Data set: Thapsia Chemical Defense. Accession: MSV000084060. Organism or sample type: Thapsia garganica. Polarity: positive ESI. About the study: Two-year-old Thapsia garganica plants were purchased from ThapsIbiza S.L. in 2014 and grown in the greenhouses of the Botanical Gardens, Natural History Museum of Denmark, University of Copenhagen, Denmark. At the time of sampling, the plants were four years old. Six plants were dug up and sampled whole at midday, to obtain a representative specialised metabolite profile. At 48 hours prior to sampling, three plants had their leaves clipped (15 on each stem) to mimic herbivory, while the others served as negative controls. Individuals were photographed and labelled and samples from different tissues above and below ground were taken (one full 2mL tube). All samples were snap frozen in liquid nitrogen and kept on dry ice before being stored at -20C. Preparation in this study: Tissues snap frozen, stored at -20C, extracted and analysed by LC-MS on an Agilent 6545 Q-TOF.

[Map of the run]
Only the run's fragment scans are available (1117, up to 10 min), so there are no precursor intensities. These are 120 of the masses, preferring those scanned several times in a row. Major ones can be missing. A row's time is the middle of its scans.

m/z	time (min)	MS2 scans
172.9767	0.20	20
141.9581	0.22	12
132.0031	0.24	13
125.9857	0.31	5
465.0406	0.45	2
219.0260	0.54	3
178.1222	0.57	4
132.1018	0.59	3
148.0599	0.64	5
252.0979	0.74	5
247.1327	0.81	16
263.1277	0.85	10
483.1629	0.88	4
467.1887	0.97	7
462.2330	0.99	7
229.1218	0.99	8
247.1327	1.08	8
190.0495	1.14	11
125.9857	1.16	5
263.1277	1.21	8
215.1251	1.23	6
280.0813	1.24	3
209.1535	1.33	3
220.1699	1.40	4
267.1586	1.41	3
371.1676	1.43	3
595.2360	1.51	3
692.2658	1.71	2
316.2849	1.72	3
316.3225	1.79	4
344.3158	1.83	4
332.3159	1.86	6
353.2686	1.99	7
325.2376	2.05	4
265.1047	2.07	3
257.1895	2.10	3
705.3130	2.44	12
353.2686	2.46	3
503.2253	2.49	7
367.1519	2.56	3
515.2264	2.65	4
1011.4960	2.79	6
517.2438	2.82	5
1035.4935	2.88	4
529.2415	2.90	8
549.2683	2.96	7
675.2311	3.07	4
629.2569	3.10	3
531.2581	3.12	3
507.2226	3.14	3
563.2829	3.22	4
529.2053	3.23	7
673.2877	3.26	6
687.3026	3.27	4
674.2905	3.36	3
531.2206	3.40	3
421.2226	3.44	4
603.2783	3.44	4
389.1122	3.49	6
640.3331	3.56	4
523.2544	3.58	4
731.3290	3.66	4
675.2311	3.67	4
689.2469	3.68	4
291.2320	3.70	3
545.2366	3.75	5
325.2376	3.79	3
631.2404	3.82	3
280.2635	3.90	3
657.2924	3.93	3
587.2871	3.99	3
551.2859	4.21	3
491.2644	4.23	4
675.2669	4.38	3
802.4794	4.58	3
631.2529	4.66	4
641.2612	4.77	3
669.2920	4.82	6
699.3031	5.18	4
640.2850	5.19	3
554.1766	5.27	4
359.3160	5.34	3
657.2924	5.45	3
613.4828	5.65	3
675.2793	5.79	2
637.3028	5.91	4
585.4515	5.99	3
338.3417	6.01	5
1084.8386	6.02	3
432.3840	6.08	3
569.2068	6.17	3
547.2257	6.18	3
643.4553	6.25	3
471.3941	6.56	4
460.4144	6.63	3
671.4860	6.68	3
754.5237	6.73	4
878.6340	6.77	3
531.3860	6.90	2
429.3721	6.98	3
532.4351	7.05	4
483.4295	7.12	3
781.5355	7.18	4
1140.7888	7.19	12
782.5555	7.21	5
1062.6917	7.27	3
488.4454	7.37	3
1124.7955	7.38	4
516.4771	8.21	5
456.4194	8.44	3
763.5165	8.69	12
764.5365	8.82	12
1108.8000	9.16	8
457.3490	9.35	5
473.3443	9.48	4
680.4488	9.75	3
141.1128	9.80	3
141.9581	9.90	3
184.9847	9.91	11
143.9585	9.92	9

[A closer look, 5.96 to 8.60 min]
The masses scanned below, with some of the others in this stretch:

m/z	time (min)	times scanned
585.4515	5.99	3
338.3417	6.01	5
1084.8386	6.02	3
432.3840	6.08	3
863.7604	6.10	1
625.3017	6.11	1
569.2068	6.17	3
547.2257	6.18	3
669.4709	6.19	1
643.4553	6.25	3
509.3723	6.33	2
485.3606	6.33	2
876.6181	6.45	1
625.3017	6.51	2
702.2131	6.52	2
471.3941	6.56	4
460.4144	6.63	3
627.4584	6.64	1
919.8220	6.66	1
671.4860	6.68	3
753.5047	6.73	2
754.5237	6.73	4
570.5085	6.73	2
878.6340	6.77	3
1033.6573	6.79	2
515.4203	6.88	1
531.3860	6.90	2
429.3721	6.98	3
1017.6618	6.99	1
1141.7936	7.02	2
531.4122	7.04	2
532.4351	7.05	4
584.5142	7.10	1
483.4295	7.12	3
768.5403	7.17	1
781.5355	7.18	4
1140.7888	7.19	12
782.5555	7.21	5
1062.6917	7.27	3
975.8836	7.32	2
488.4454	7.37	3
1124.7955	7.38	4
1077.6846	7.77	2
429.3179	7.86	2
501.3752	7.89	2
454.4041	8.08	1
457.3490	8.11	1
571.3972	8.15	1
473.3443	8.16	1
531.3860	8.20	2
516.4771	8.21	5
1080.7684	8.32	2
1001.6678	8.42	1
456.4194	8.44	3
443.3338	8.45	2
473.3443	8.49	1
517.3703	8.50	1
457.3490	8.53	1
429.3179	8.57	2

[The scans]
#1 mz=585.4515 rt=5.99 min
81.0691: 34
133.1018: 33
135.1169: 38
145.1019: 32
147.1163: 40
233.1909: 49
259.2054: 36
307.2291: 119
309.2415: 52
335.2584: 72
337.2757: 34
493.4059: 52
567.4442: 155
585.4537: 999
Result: Ion formula C37H61O5+; adduct and structure open. (p = 0.99). Likely class: Glycerolipids.
Peaks:
81.0691: C6H9+
133.1018: C10H13+
135.1169: C10H15+
147.1163: C11H15+
233.1909: C16H25O+
259.2054: C18H27O+
309.2415: C19H33O3+
335.2584: C21H35O3+
493.4059: C34H53O2+
585.4537: C37H61O5+ precursor

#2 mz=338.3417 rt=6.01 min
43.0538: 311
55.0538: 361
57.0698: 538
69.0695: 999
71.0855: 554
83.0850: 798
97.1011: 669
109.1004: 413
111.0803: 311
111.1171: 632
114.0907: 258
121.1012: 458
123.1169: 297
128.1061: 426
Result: [M+H]+ of FA 22:1 amide, C22H43NO; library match, given at the level the spectrum supports.
Peaks:
55.0538: C4H7+
57.0698: C4H9+
69.0695: C5H9+
71.0855: C5H11+
83.0850: C6H11+
97.1011: C7H13+
109.1004: C8H13+
111.0803: C7H11O+
111.1171: C8H15+
114.0907: C6H12NO+
121.1012: C9H13+
123.1169: C9H15+
128.1061: C7H14NO+

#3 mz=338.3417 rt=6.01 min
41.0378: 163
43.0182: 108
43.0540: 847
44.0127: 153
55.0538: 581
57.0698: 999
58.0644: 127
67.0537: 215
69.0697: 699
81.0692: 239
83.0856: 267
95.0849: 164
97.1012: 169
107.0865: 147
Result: Ion formula C22H44NO+; adduct and structure open. (p = 1.00). Likely class: Fatty Acyls.
Peaks:
41.0378: C3H5+
43.0182: C2H3O+
43.0540: C3H7+
44.0127: CH2NO+
55.0538: C4H7+
57.0698: C4H9+
58.0644: C3H8N+
67.0537: C5H7+
69.0697: C5H9+
81.0692: C6H9+
83.0856: C6H11+
95.0849: C7H11+
97.1012: C7H13+

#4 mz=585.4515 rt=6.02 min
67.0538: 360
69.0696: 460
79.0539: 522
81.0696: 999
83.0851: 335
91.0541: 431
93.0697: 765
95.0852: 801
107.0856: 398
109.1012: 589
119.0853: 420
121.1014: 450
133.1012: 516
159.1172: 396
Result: Ion formula C37H61O5+; adduct and structure open. (p = 0.97).
Peaks:
67.0538: C5H7+
69.0696: C5H9+
79.0539: C6H7+
81.0696: C6H9+
83.0851: C6H11+
91.0541: C7H7+
93.0697: C7H9+
95.0852: C7H11+
107.0856: C8H11+
109.1012: C8H13+
119.0853: C9H11+
121.1014: C9H13+
133.1012: C10H13+
159.1172: C12H15+

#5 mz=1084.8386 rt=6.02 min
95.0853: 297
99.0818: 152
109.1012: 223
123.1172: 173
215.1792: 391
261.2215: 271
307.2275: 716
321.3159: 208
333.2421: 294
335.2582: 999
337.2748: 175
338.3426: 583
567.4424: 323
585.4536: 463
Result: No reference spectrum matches. No confident formula. Small ions: 123.1172 C9H15+, 109.1012 C8H13+, 95.0853 C7H11+.

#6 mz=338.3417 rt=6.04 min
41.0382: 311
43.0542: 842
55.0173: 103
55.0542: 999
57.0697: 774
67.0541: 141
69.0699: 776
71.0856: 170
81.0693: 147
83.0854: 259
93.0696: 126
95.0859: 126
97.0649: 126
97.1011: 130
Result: Ion formula C22H44NO+; adduct and structure open. (p = 1.00). Likely class: Fatty Acyls.
Peaks:
41.0382: C3H5+
43.0542: C3H7+
55.0173: C3H3O+
55.0542: C4H7+
57.0697: C4H9+
67.0541: C5H7+
69.0699: C5H9+
71.0856: C5H11+
81.0693: C6H9+
83.0854: C6H11+
93.0696: C7H9+
95.0859: C7H11+
97.0649: C6H9O+
97.1011: C7H13+

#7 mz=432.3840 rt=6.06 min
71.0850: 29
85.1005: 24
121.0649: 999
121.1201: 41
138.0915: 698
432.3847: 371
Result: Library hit: C(CCCCCCCCCCCCCCCCCC)C(=O)NCCc1ccc(O)cc1; C28H49NO2; [M+H]+. Chain isomers are possible. Belongs to Benzenoids > Phenols.
Peaks:
71.0850: C5H11+
85.1005: C6H13+
121.0649: C8H9O+
138.0915: C8H12NO+
432.3847: C28H50NO2+ precursor

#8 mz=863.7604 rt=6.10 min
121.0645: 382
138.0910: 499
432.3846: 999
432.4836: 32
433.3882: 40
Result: Elutes with scan 7, and together they fit one molecule, C28H49NO2, as [M+H]+ there and [2M+H]+ here. Without that clue: Tentatively N-[2-(4-hydroxyphenyl)ethyl]icosanamide, CCCCCCCCCCCCCCCCCCCC(=O)NCCc1ccc(O)cc1 or a related isomer (C28H49NO2, [2M+H]+). This ion alone may not settle the call. (p = 0.59).
Peaks:
121.0645: C8H9O+
138.0910: C8H12NO+
432.3846: C28H50NO2+

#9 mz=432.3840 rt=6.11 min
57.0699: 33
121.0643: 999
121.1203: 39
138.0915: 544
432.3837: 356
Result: [M+H]+ of C28H49NO2; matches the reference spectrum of C(CCCCCCCCCCCCCCCCC)CC(=O)NCCc1ccc(O)cc1. Chain isomers are possible. Belongs to Phenols.
Peaks:
57.0699: C4H9+
121.0643: C8H9O+
138.0915: C8H12NO+
432.3837: C28H50NO2+ precursor

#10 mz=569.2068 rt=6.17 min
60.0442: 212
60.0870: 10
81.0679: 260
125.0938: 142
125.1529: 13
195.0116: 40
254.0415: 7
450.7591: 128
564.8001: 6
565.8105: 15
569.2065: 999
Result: Best ion formula, uncertain: C30H34ClN2O7+. A better scan would help confirm this.

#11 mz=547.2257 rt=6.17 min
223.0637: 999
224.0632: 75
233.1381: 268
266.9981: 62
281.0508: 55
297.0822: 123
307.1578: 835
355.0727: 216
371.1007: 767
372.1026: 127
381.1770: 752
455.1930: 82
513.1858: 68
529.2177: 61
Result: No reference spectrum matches. Tentative formulas, best first: C31H35N2O5S+ 0.16.

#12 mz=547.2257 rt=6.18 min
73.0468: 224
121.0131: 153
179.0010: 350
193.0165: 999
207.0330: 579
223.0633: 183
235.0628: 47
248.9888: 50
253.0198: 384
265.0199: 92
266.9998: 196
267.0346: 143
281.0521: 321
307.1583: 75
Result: Reads as siloxane background ion. (p = 0.95)

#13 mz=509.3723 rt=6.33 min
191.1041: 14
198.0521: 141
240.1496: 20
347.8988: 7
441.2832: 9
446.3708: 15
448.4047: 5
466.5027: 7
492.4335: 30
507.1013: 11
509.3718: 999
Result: C30H50N2NaO3+; most likely C30H50N2O3 as [M+Na]+. No structure assigned. This ion alone may not settle the call. (p = 0.89).
Peaks:
191.1041: C10H16NaO2+
198.0521: C10H9NNaO2+
240.1496: C17H20O+•
509.3718: C30H50N2NaO3+ precursor

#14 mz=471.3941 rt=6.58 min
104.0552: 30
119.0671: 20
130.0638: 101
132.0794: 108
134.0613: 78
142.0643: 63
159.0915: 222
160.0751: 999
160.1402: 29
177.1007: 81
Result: N-arachinoyl-5-hydroxytryptamide, CCCCCCCCCCCCCCCCCCCC(=O)NCCc1c[nH]c2ccc(O)cc12 or a close isomer (C30H50N2O2, [M+H]+). (p = 0.90). Likely class: Indoles and derivatives.
Peaks:
130.0638: C9H8N+
132.0794: C9H10N+
142.0643: C10H8N+
159.0915: C10H11N2+
160.0751: C10H10NO+
177.1007: C10H13N2O+

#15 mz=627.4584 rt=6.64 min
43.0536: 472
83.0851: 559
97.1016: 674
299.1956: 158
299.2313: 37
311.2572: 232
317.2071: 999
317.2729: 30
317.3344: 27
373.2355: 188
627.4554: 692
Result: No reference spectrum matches. Tentative formulas, best first: C37H64NaO6+ 0.14. Small ions: 97.1016 C7H13+, 83.0851 C6H11+, 43.0536 C3H7+.

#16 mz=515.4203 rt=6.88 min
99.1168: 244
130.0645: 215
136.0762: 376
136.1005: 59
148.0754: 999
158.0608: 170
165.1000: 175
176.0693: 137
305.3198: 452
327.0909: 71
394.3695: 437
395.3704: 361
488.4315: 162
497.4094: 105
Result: Best ion formula, uncertain: C32H55N2O3+. (p = 0.88).
Peaks:
99.1168: C7H15+
130.0645: C9H8N+
136.0762: C8H10NO+
148.0754: C9H10NO+
176.0693: C10H10NO2+
305.3198: C22H41+
394.3695: C25H48NO2+
497.4094: C32H53N2O2+

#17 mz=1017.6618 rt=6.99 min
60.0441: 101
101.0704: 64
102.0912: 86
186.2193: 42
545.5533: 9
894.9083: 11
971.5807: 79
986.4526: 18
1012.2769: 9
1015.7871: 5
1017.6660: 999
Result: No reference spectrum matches. No confident formula. Small ions: 101.0704 C4H9N2O+, 60.0441 C2H6NO+.

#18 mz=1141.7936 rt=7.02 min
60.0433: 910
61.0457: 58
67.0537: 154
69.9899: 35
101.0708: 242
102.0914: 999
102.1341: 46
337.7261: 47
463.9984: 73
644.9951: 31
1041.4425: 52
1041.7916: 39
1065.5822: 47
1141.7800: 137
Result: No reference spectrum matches. No confident formula. Small ions: 101.0708 C4H9N2O+, 67.0537 C5H7+, 60.0433 C2H6NO+.

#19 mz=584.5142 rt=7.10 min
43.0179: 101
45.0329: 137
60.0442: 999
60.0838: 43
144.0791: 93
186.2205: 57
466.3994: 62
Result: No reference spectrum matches. Tentative formulas, best first: C37H66N3O2+ 0.66. If right, neutral C37H65N3O2, [M+H]+. Assuming C37H66N3O2+: assigned product ions: 466.3994 C32H52NO+, 186.2205 C12H28N+, 144.0791 C10H10N+, 60.0442 C2H6NO+, 45.0329 C2H5O+, 43.0179 C2H3O+.

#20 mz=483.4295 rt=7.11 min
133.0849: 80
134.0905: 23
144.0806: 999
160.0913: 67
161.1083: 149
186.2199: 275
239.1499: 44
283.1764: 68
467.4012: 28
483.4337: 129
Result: Tryptamide 482.4, CCCCCCCCCCCCCCCCCCCCCC(=O)NCCc1c[nH]c2ccccc12 or a close isomer (C32H54N2O, [M+H]+). A better scan would help confirm this. (p = 0.93).
Peaks:
144.0806: C10H10N+
186.2199: C12H28N+
483.4337: C32H55N2O+ precursor

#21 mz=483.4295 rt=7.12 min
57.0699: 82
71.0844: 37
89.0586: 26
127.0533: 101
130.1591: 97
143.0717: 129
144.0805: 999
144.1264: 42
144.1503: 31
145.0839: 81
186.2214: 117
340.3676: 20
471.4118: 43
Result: Tryptamide 482.4, CCCCCCCCCCCCCCCCCCCCCC(=O)NCCc1c[nH]c2ccccc12 or a close isomer (C32H54N2O, [M+H]+). (p = 0.95).
Peaks:
57.0699: C4H9+
127.0533: C10H7+
130.1591: C8H20N+
143.0717: C10H9N+•
144.0805: C10H10N+
186.2214: C12H28N+

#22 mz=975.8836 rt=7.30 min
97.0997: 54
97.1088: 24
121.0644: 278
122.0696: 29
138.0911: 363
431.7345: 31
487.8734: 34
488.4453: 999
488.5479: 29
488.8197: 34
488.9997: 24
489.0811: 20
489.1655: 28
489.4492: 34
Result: Best ion formula, uncertain: C64H115N2O4+. (p = 0.84).
Peaks:
97.0997: C7H13+
121.0644: C8H9O+
138.0911: C8H12NO+
488.4453: C32H58NO2+

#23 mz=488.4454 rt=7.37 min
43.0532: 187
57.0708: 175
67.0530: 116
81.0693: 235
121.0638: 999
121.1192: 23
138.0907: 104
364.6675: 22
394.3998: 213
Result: Ion formula C32H58NO2+; adduct and structure open. (p = 1.00).
Peaks:
43.0532: C3H7+
57.0708: C4H9+
67.0530: C5H7+
81.0693: C6H9+
121.0638: C8H9O+
138.0907: C8H12NO+

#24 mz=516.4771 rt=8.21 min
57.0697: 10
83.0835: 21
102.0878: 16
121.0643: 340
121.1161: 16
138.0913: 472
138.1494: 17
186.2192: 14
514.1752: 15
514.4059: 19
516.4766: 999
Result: Tentatively N-[2-(4-hydroxyphenyl)ethyl]hexacosanamide, CCCCCCCCCCCCCCCCCCCCCCCCCC(=O)NCCc1ccc(O)cc1 or a related isomer (C34H61NO2, [M+H]+). (p = 0.55). Likely class: Phenols.
Peaks:
121.0643: C8H9O+
138.0913: C8H12NO+
516.4766: C34H62NO2+ precursor

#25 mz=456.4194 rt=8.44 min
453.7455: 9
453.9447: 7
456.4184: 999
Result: Best ion formula, uncertain: C31H54NO+. A better scan would help confirm this.

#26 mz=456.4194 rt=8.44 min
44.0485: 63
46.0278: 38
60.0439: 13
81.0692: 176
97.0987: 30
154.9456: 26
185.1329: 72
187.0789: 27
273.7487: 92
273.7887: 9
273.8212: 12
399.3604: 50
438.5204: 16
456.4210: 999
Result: Best ion formula, uncertain: C31H54NO+. (p = 0.60).
Peaks:
44.0485: C2H6N+
46.0278: CH4NO+
60.0439: C2H6NO+
81.0692: C6H9+
185.1329: C14H17+
399.3604: C28H47O+
456.4210: C31H54NO+ precursor
Ranked candidates:
C=CC(=O)N(C)C1CCC2(C)C(CCC3C2CCC2(C)C(C(C)CCCC(C)C)CCC32)C1 as [M+H]+, p=0.13
CCCCCCCCCCCCCC(=O)c1ccc(C2CCC([N+](C)(C)CCC)CC2)cc1 as [M]+, p=0.04
other, p=0.83

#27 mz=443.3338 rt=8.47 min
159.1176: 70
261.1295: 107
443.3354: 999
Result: C23H48NaO6+; most likely C23H48O6 as [M+Na]+. No structure assigned. (p = 0.72). Likely class: Organooxygen compounds. A better scan would help confirm this.
Peaks:
261.1295: C10H22NaO6+
443.3354: C23H48NaO6+ precursor
Ranked candidates for C23H48O6 [M+Na]+:
CCCCCCCCCCCC(C)OCCOCCOCCOCCOCCO (in silico), p=0.05
2-[2-[2-[2-(2-tridecoxyethoxy)ethoxy]ethoxy]ethoxy]ethanol, CCCCCCCCCCCCCOCCOCCOCCOCCOCCO, p=0.05
CCCCCCCCCC(CCC)OCCOCCOCCOCCOCCO, p=0.03
other, p=0.87

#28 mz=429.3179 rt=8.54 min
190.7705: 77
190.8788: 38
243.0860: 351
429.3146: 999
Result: Best ion formula, uncertain: C22H46NaO6+. A better scan would help confirm this.

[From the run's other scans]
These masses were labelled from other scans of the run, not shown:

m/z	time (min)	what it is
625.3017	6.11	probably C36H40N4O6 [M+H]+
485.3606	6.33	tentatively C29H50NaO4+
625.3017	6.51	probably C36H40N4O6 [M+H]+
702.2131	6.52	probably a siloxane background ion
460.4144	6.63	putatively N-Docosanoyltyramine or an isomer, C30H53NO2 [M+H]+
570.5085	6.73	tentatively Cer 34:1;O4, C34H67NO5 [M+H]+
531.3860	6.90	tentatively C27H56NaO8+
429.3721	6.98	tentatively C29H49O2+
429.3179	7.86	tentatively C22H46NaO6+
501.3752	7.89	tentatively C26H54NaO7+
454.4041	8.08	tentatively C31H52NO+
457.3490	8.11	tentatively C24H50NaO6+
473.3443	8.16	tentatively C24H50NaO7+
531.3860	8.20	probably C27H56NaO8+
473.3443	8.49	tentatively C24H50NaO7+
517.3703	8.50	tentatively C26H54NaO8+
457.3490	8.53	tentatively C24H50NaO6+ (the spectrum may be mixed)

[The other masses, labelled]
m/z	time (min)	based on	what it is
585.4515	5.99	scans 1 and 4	C37H61O5+
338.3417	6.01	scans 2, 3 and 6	putatively FA 22:1 amide, C22H43NO [M+H]+, usually a lab contaminant
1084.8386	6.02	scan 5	not assigned
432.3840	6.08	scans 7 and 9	putatively CCCCCCCCCCCCCCCCCCCC(=O)NCCc1ccc(O)cc1 or an isomer, C28H49NO2 [M+H]+
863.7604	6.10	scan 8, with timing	tentatively N-[2-(4-hydroxyphenyl)ethyl]icosanamide or an isomer, C28H49NO2 [2M+H]+, though it may just be [2M+H]+ of the molecule that gives 432.3840 (putatively CCCCCCCCCCCCCCCCCCCC(=O)NCCc1ccc(O)cc1 or an isomer)
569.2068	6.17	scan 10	tentatively C30H34ClN2O7+
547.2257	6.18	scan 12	probably a siloxane background ion
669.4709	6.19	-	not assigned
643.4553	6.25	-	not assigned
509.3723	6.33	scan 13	probably C30H50N2O3 [M+Na]+
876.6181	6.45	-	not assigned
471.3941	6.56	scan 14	N-arachinoyl-5-hydroxytryptamide or an isomer, C30H50N2O2 [M+H]+
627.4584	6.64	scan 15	not assigned
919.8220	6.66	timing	probably [2M+H]+ of the molecule that gives 460.4144 (putatively N-Docosanoyltyramine or an isomer)
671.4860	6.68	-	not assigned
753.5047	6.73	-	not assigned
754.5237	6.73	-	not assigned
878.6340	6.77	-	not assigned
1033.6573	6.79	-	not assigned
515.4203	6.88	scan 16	tentatively C32H55N2O3+
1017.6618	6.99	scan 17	not assigned
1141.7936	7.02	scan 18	not assigned
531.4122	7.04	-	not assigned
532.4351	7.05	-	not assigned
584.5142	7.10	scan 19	not assigned
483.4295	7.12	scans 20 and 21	likely Tryptamide 482.4 or an isomer, C32H54N2O [M+H]+
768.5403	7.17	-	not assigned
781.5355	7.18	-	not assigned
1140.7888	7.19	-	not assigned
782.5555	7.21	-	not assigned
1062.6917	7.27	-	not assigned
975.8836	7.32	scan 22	tentatively C64H115N2O4+
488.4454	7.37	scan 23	C32H58NO2+
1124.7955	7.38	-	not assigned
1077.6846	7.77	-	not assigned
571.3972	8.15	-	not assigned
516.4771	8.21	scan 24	tentatively N-[2-(4-hydroxyphenyl)ethyl]hexacosanamide or an isomer, C34H61NO2 [M+H]+
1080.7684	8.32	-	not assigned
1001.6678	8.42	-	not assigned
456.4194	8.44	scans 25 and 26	tentatively C31H54NO+
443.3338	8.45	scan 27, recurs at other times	probably C23H48O6 [M+Na]+ (perhaps background, or a peak's tail)
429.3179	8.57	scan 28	tentatively C22H46NaO6+

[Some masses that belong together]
- At 6.63 min, 2 masses probably come from one molecule, putatively N-Docosanoyltyramine or an isomer (C30H53NO2): 460.4144 [M+H]+ and 919.8220 [2M+H]+.